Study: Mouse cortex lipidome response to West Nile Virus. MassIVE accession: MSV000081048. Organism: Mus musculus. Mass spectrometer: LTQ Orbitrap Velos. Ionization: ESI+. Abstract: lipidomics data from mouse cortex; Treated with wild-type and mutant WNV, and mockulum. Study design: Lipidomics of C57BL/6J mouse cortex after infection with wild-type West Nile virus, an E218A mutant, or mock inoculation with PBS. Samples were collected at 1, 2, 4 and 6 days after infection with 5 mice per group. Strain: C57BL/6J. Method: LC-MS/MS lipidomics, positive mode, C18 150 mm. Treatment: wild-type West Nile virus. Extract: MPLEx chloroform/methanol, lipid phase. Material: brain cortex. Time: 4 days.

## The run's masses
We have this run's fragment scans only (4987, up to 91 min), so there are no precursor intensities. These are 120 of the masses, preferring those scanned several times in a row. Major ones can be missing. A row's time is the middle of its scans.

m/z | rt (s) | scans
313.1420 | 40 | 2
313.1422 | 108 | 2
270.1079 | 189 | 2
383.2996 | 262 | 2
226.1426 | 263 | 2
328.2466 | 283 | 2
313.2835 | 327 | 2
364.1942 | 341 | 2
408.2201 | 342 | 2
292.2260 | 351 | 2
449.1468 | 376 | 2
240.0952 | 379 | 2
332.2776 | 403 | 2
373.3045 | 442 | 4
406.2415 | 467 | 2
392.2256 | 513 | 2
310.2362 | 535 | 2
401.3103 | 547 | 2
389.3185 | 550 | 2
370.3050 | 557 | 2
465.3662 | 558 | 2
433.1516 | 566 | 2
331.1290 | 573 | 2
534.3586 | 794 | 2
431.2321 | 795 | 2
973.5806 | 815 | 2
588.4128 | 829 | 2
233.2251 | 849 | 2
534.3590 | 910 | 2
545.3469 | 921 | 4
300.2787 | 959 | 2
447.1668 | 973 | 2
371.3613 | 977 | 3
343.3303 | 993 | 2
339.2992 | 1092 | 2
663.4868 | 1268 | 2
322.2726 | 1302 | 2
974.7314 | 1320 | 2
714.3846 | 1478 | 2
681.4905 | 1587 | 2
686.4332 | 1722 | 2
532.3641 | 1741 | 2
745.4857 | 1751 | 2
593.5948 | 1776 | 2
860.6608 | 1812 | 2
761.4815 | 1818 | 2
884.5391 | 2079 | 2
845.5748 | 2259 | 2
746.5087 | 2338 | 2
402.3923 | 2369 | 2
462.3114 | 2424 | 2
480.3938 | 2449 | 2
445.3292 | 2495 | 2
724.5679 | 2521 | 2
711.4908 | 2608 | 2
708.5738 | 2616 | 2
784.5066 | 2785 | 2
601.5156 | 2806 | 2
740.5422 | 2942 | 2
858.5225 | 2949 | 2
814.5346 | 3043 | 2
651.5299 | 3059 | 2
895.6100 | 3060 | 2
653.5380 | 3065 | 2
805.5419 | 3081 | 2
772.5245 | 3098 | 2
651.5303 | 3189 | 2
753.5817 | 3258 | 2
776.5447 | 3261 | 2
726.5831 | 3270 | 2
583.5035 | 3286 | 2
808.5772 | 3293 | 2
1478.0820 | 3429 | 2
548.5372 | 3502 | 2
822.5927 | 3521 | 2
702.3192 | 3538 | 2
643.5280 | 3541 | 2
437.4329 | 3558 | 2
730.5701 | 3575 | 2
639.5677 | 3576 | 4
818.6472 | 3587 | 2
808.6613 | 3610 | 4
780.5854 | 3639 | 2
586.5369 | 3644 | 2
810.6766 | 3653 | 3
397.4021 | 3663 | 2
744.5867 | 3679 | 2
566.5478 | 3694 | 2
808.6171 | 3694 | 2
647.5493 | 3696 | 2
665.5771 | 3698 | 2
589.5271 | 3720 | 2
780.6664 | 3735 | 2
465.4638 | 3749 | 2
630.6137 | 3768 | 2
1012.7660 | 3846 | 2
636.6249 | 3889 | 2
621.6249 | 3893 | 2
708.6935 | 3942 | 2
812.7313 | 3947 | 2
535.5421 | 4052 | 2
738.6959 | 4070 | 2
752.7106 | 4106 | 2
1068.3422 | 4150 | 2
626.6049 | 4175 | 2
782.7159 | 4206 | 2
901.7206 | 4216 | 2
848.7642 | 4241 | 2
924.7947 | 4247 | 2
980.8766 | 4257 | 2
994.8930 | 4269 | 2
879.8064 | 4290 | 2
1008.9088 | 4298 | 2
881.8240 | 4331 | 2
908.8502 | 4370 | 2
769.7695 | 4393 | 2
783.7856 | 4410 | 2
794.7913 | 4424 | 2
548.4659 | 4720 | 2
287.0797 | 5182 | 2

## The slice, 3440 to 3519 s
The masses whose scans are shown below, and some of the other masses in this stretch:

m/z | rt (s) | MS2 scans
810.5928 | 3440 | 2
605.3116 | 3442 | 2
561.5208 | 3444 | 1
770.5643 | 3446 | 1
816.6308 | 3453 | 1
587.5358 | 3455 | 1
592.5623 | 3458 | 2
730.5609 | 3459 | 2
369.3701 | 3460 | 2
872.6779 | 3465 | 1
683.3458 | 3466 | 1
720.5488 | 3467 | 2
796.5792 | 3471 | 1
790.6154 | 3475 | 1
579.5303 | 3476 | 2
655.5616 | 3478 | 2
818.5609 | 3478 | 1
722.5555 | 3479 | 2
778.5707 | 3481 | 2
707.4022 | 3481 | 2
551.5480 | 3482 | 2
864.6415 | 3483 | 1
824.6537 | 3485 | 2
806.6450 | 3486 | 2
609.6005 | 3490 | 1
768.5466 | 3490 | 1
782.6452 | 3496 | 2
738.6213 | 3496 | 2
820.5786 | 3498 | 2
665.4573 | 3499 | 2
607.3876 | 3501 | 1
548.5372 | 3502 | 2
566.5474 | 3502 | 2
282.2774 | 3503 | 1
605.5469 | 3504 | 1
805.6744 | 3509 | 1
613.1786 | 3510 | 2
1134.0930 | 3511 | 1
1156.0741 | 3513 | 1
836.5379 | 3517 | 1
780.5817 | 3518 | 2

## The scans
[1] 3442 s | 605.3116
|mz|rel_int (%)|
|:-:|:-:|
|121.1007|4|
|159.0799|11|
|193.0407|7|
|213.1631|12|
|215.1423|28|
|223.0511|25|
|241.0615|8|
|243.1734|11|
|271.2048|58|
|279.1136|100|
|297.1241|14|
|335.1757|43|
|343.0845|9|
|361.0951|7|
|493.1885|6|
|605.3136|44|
C33H50O6P2, seen as [M+H]+. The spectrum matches Bis (2,4-di-tert-butylphenyl) pentaerythritol diphosphite, c1cc(OP2OCC3(COP(Oc4ccc(C(C)(C)C)cc4C(C)(C)C)OC3)CO2)c(C(C)(C)C)cc1C(C)(C)C (MSI level 2).
Fragment ions: m/z 159.0799 C11H11O+ | m/z 213.1631 C16H21+ | m/z 215.1423 C15H19O+ | m/z 223.0511 C11H12O3P+ | m/z 243.1734 C17H23O+ | m/z 271.2048 C19H27O+ | m/z 279.1136 C15H20O3P+ | m/z 335.1757 C19H28O3P+ | m/z 605.3136 C33H51O6P2+ (precursor)

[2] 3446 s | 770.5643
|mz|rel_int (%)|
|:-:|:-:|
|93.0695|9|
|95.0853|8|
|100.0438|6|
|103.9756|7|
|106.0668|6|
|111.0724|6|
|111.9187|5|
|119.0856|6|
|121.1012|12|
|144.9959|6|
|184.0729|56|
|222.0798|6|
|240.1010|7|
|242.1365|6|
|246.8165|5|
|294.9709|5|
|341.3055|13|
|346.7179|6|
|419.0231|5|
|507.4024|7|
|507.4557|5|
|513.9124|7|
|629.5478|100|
The ion is C43H81NO8P+. (p = 1.00).
Fragment ions: m/z 93.0695 C7H9+ | m/z 95.0853 C7H11+ | m/z 119.0856 C9H11+ | m/z 121.1012 C9H13+ | m/z 184.0729 C5H15NO4P+ | m/z 240.1010 C15H14NO2+ | m/z 341.3055 C21H41O3+ | m/z 507.4024 C31H55O5+ | m/z 629.5478 C41H73O4+

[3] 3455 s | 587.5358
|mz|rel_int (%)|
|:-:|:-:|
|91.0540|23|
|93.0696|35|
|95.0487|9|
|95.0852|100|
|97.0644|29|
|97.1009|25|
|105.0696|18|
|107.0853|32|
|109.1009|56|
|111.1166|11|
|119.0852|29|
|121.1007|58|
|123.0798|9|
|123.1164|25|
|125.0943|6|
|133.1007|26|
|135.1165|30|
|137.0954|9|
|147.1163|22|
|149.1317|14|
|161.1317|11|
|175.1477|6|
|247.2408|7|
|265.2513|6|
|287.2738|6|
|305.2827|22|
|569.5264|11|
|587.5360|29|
Ion formula probably C39H71O3+. (p = 0.71).
Fragment ions: m/z 91.0540 C7H7+ | m/z 93.0696 C7H9+ | m/z 95.0487 C6H7O+ | m/z 95.0852 C7H11+ | m/z 97.0644 C6H9O+ | m/z 97.1009 C7H13+ | m/z 105.0696 C8H9+ | m/z 107.0853 C8H11+ | m/z 109.1009 C8H13+ | m/z 111.1166 C8H15+ | m/z 119.0852 C9H11+ | m/z 121.1007 C9H13+ | m/z 123.0798 C8H11O+ | m/z 123.1164 C9H15+ | m/z 133.1007 C10H13+ | m/z 135.1165 C10H15+ | m/z 137.0954 C9H13O+ | m/z 147.1163 C11H15+ | m/z 149.1317 C11H17+ | m/z 161.1317 C12H17+ | m/z 175.1477 C13H19+ | m/z 247.2408 C18H31+ | m/z 265.2513 C18H33O+ | m/z 287.2738 C21H35+ | m/z 305.2827 C21H37O+ | m/z 569.5264 C39H69O2+ (H2O lost) | m/z 587.5360 C39H71O3+ (precursor)

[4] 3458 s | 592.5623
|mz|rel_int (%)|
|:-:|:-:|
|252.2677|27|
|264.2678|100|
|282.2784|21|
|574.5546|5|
Lipid: Cer 18:1;O2/20:1 (C38H73NO3, [M+H]+). Double-bond positions are not determined.
Fragment ions: m/z 252.2677 C17H34N+ | m/z 264.2678 C18H34N+ | m/z 282.2784 C18H36NO+ | m/z 574.5546 C38H72NO2+ (H2O lost)

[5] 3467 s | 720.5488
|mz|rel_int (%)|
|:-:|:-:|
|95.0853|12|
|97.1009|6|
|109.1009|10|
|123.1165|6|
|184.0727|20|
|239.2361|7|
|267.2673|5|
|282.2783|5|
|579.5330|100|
The ion is C39H79NO8P+. (p = 1.00).
Fragment ions: m/z 95.0853 C7H11+ | m/z 97.1009 C7H13+ | m/z 109.1009 C8H13+ | m/z 123.1165 C9H15+ | m/z 184.0727 C5H15NO4P+ | m/z 239.2361 C16H31O+ | m/z 267.2673 C18H35O+ | m/z 282.2783 C18H36NO+ | m/z 579.5330 C37H71O4+

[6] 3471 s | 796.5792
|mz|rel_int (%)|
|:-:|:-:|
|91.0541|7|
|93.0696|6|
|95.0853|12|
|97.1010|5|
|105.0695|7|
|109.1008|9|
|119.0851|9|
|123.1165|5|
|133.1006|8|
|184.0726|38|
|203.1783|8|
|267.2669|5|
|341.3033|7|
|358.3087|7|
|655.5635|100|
The ion is C45H83NO8P+. (p = 0.99). Likely class: Glycerophospholipids.
Fragment ions: m/z 91.0541 C7H7+ | m/z 93.0696 C7H9+ | m/z 95.0853 C7H11+ | m/z 97.1010 C7H13+ | m/z 105.0695 C8H9+ | m/z 109.1008 C8H13+ | m/z 119.0851 C9H11+ | m/z 123.1165 C9H15+ | m/z 133.1006 C10H13+ | m/z 184.0726 C5H15NO4P+ | m/z 203.1783 C15H23+ | m/z 267.2669 C18H35O+ | m/z 341.3033 C21H41O3+ | m/z 358.3087 C24H40NO+ | m/z 655.5635 C43H75O4+

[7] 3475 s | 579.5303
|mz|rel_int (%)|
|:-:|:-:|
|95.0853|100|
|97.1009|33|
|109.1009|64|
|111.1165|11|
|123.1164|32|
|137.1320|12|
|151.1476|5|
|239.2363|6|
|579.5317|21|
The ion is C37H71O4+. (p = 1.00). Likely class: Glycerolipids.
Fragment ions: m/z 95.0853 C7H11+ | m/z 97.1009 C7H13+ | m/z 109.1009 C8H13+ | m/z 111.1165 C8H15+ | m/z 123.1164 C9H15+ | m/z 137.1320 C10H17+ | m/z 151.1476 C11H19+ | m/z 239.2363 C16H31O+ | m/z 579.5317 C37H71O4+ (precursor)

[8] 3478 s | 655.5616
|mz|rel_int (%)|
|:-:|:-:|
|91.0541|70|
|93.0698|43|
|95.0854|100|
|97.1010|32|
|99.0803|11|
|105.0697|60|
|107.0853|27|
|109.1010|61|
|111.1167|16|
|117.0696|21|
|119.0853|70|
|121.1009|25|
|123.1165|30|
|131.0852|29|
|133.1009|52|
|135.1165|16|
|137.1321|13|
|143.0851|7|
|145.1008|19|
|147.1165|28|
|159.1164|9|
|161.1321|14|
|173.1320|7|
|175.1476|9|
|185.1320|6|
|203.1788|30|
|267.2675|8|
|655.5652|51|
C43H75O4+; most likely C43H76O5 as [M+H-H2O]+. No structure assigned. (p = 0.97).
Fragment ions: m/z 91.0541 C7H7+ | m/z 93.0698 C7H9+ | m/z 95.0854 C7H11+ | m/z 97.1010 C7H13+ | m/z 99.0803 C6H11O+ | m/z 105.0697 C8H9+ | m/z 107.0853 C8H11+ | m/z 109.1010 C8H13+ | m/z 111.1167 C8H15+ | m/z 117.0696 C9H9+ | m/z 119.0853 C9H11+ | m/z 121.1009 C9H13+ | m/z 123.1165 C9H15+ | m/z 131.0852 C10H11+ | m/z 133.1009 C10H13+ | m/z 135.1165 C10H15+ | m/z 137.1321 C10H17+ | m/z 143.0851 C11H11+ | m/z 145.1008 C11H13+ | m/z 147.1165 C11H15+ | m/z 159.1164 C12H15+ | m/z 161.1321 C12H17+ | m/z 173.1320 C13H17+ | m/z 175.1476 C13H19+ | m/z 185.1320 C14H17+ | m/z 203.1788 C15H23+ | m/z 267.2675 C18H35O+ | m/z 655.5652 C43H75O4+ (precursor)

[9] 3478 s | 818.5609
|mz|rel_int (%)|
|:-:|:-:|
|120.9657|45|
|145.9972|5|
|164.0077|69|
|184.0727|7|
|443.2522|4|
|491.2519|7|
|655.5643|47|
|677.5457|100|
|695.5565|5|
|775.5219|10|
The ion is C45H82NNaO8P+. (p = 0.97).
Fragment ions: m/z 145.9972 C2H6NNaO3P+ | m/z 164.0077 C2H8NNaO4P+ | m/z 443.2522 C21H41NaO6P+ | m/z 491.2519 C25H41NaO6P+ | m/z 677.5457 C43H74NaO4+ | m/z 775.5219 C43H77NaO8P+ (C2H5N lost)

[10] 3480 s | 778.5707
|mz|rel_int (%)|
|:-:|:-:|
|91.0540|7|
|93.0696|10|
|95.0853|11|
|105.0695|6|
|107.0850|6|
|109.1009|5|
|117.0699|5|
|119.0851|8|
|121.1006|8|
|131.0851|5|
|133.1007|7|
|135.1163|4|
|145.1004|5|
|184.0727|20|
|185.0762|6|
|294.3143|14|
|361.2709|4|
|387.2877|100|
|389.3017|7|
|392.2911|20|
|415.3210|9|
The ion is C45H81NO7P+. (p = 1.00).
Fragment ions: m/z 91.0540 C7H7+ | m/z 93.0696 C7H9+ | m/z 95.0853 C7H11+ | m/z 105.0695 C8H9+ | m/z 107.0850 C8H11+ | m/z 109.1009 C8H13+ | m/z 117.0699 C9H9+ | m/z 119.0851 C9H11+ | m/z 121.1006 C9H13+ | m/z 131.0851 C10H11+ | m/z 133.1007 C10H13+ | m/z 135.1163 C10H15+ | m/z 145.1004 C11H13+ | m/z 184.0727 C5H15NO4P+ | m/z 294.3143 C20H40N+ | m/z 387.2877 C25H39O3+ | m/z 392.2911 C20H43NO4P+ | m/z 415.3210 C27H43O3+

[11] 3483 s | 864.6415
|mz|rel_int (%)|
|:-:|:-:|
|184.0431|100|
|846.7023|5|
The ion is C50H91NO8P+. This scan alone may not settle the call. (p = 0.96)

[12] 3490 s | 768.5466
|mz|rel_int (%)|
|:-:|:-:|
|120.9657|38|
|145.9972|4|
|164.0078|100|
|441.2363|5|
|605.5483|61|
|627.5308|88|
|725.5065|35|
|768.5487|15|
Lipid PE 36:1 (C41H80NO8P, [M+Na]+); chains and positions are not fixed. (p = 0.97).
Fragment ions: m/z 145.9972 C2H6NNaO3P+ | m/z 164.0078 C2H8NNaO4P+ | m/z 441.2363 C21H39NaO6P+ | m/z 627.5308 C39H72NaO4+ | m/z 725.5065 C39H75NaO8P+ (C2H5N lost) | m/z 768.5487 C41H80NNaO8P+ (precursor)

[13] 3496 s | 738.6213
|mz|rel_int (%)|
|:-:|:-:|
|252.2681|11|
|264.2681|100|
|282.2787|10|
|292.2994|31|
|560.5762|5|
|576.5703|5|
C44H84NO7+; most likely C44H85NO8 as [M+H-H2O]+. No structure assigned. (p = 0.97).
Fragment ions: m/z 252.2681 C17H34N+ | m/z 264.2681 C18H34N+ | m/z 282.2787 C18H36NO+ | m/z 292.2994 C20H38N+ | m/z 560.5762 C38H74NO+ | m/z 576.5703 C38H74NO2+

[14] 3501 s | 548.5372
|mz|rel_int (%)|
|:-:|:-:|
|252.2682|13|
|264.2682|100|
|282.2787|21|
The fragments point to ceramide: Cer 18:1;O2/18:0, C36H71NO3, [M+H-H2O]+.
Fragment ions: m/z 252.2682 C17H34N+ | m/z 264.2682 C18H34N+ | m/z 282.2787 C18H36NO+

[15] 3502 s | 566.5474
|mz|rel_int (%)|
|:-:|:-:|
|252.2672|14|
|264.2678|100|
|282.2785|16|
Fragments are those of a ceramide. Mass fits Cer 18:1;O2/18:0, C36H71NO3, as [M+H]+. Double-bond positions are not determined.
Fragment ions: m/z 252.2672 C17H34N+ | m/z 264.2678 C18H34N+ | m/z 282.2785 C18H36NO+

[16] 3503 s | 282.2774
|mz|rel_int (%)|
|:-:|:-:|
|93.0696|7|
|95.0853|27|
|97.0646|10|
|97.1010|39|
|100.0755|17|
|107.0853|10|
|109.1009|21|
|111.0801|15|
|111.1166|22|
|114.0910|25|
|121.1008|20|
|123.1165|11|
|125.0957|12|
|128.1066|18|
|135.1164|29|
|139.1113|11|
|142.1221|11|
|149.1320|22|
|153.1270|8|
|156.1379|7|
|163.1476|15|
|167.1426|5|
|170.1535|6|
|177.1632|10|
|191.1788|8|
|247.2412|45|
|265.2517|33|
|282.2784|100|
The ion is C18H36NO+. (p = 1.00).
Fragment ions: m/z 93.0696 C7H9+ | m/z 95.0853 C7H11+ | m/z 97.0646 C6H9O+ | m/z 97.1010 C7H13+ | m/z 100.0755 C5H10NO+ | m/z 107.0853 C8H11+ | m/z 109.1009 C8H13+ | m/z 111.0801 C7H11O+ | m/z 111.1166 C8H15+ | m/z 114.0910 C6H12NO+ | m/z 121.1008 C9H13+ | m/z 123.1165 C9H15+ | m/z 125.0957 C8H13O+ | m/z 128.1066 C7H14NO+ | m/z 135.1164 C10H15+ | m/z 139.1113 C9H15O+ | m/z 142.1221 C8H16NO+ | m/z 149.1320 C11H17+ | m/z 153.1270 C10H17O+ | m/z 156.1379 C9H18NO+ | m/z 167.1426 C11H19O+ | m/z 170.1535 C10H20NO+ | m/z 247.2412 C18H31+ (H2O + NH3 lost) | m/z 265.2517 C18H33O+ (NH3 lost) | m/z 282.2784 C18H36NO+ (precursor)

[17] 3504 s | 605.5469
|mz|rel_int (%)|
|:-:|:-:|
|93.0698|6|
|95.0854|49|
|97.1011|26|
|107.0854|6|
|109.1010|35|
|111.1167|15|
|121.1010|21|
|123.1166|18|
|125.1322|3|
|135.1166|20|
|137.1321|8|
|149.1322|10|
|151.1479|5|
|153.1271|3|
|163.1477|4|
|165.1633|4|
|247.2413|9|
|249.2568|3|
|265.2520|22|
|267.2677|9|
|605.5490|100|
C39H73O4+; most likely C39H74O5 as [M+H-H2O]+. No structure assigned. (p = 0.95).
Fragment ions: m/z 93.0698 C7H9+ | m/z 95.0854 C7H11+ | m/z 97.1011 C7H13+ | m/z 107.0854 C8H11+ | m/z 109.1010 C8H13+ | m/z 111.1167 C8H15+ | m/z 121.1010 C9H13+ | m/z 123.1166 C9H15+ | m/z 125.1322 C9H17+ | m/z 135.1166 C10H15+ | m/z 137.1321 C10H17+ | m/z 149.1322 C11H17+ | m/z 151.1479 C11H19+ | m/z 153.1271 C10H17O+ | m/z 163.1477 C12H19+ | m/z 165.1633 C12H21+ | m/z 247.2413 C18H31+ | m/z 249.2568 C18H33+ | m/z 265.2520 C18H33O+ | m/z 267.2677 C18H35O+ | m/z 605.5490 C39H73O4+ (precursor)

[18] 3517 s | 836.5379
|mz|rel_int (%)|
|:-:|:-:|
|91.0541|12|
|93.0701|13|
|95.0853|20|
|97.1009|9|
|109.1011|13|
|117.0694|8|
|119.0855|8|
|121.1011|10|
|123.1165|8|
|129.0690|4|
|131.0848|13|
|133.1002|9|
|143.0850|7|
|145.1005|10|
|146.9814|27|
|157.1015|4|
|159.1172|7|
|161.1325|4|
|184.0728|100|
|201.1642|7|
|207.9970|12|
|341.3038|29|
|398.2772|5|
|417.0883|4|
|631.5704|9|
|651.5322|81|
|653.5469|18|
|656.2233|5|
Lipid PS 40:6 (C46H78NO10P, [M+H]+); chains and positions are not fixed. (p = 0.95).
Fragment ions: m/z 91.0541 C7H7+ | m/z 93.0701 C7H9+ | m/z 95.0853 C7H11+ | m/z 97.1009 C7H13+ | m/z 109.1011 C8H13+ | m/z 117.0694 C9H9+ | m/z 119.0855 C9H11+ | m/z 121.1011 C9H13+ | m/z 123.1165 C9H15+ | m/z 129.0690 C10H9+ | m/z 131.0848 C10H11+ | m/z 133.1002 C10H13+ | m/z 143.0850 C11H11+ | m/z 145.1005 C11H13+ | m/z 157.1015 C12H13+ | m/z 159.1172 C12H15+ | m/z 161.1325 C12H17+ | m/z 184.0728 C5H15NO4P+ | m/z 341.3038 C21H41O3+ | m/z 653.5469 C43H73O4+

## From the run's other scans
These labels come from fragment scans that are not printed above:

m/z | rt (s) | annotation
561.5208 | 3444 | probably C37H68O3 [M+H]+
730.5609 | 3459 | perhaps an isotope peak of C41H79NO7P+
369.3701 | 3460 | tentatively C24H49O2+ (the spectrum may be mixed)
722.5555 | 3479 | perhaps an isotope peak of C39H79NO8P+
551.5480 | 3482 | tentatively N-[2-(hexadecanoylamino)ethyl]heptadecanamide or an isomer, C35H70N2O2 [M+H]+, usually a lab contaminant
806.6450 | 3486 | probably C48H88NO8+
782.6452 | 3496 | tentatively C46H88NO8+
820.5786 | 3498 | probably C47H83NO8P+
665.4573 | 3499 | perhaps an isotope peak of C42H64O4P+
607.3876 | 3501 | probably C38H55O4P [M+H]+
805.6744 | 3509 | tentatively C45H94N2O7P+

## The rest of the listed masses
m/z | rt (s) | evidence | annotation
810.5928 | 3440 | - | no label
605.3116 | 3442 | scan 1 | putatively Bis (2,4-di-tert-butylphenyl) pentaerythritol diphosphite, C33H50O6P2 [M+H]+, usually a lab contaminant
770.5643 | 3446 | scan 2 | C43H81NO8P+
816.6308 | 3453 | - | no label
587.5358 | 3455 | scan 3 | tentatively C39H71O3+
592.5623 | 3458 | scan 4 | Cer 18:1;O2/20:1, C38H73NO3 [M+H]+
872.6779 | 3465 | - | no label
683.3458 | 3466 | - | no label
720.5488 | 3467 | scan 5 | C39H79NO8P+
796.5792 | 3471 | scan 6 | C45H83NO8P+
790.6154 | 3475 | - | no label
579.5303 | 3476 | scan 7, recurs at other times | C37H71O4+ (perhaps background, or a peak's tail)
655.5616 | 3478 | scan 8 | probably C43H76O5 [M+H-H2O]+
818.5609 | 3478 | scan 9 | C45H82NNaO8P+
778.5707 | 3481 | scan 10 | C45H81NO7P+
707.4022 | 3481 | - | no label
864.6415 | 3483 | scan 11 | probably C50H91NO8P+
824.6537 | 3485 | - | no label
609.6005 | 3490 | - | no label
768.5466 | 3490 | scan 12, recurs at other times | PE 36:1, C41H80NO8P [M+Na]+ (perhaps background, or a peak's tail)
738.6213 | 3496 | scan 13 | probably C44H85NO8 [M+H-H2O]+
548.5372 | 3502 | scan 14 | Cer 18:1;O2/18:0, C36H71NO3 [M+H-H2O]+
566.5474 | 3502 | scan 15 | Cer 18:1;O2/18:0, C36H71NO3 [M+H]+
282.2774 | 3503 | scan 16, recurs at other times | C18H36NO+ (perhaps background, or a peak's tail)
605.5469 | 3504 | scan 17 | probably C39H74O5 [M+H-H2O]+
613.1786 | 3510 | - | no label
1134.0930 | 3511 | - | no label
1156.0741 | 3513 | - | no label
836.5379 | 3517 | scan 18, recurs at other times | PS 40:6, C46H78NO10P [M+H]+ (perhaps background, or a peak's tail)
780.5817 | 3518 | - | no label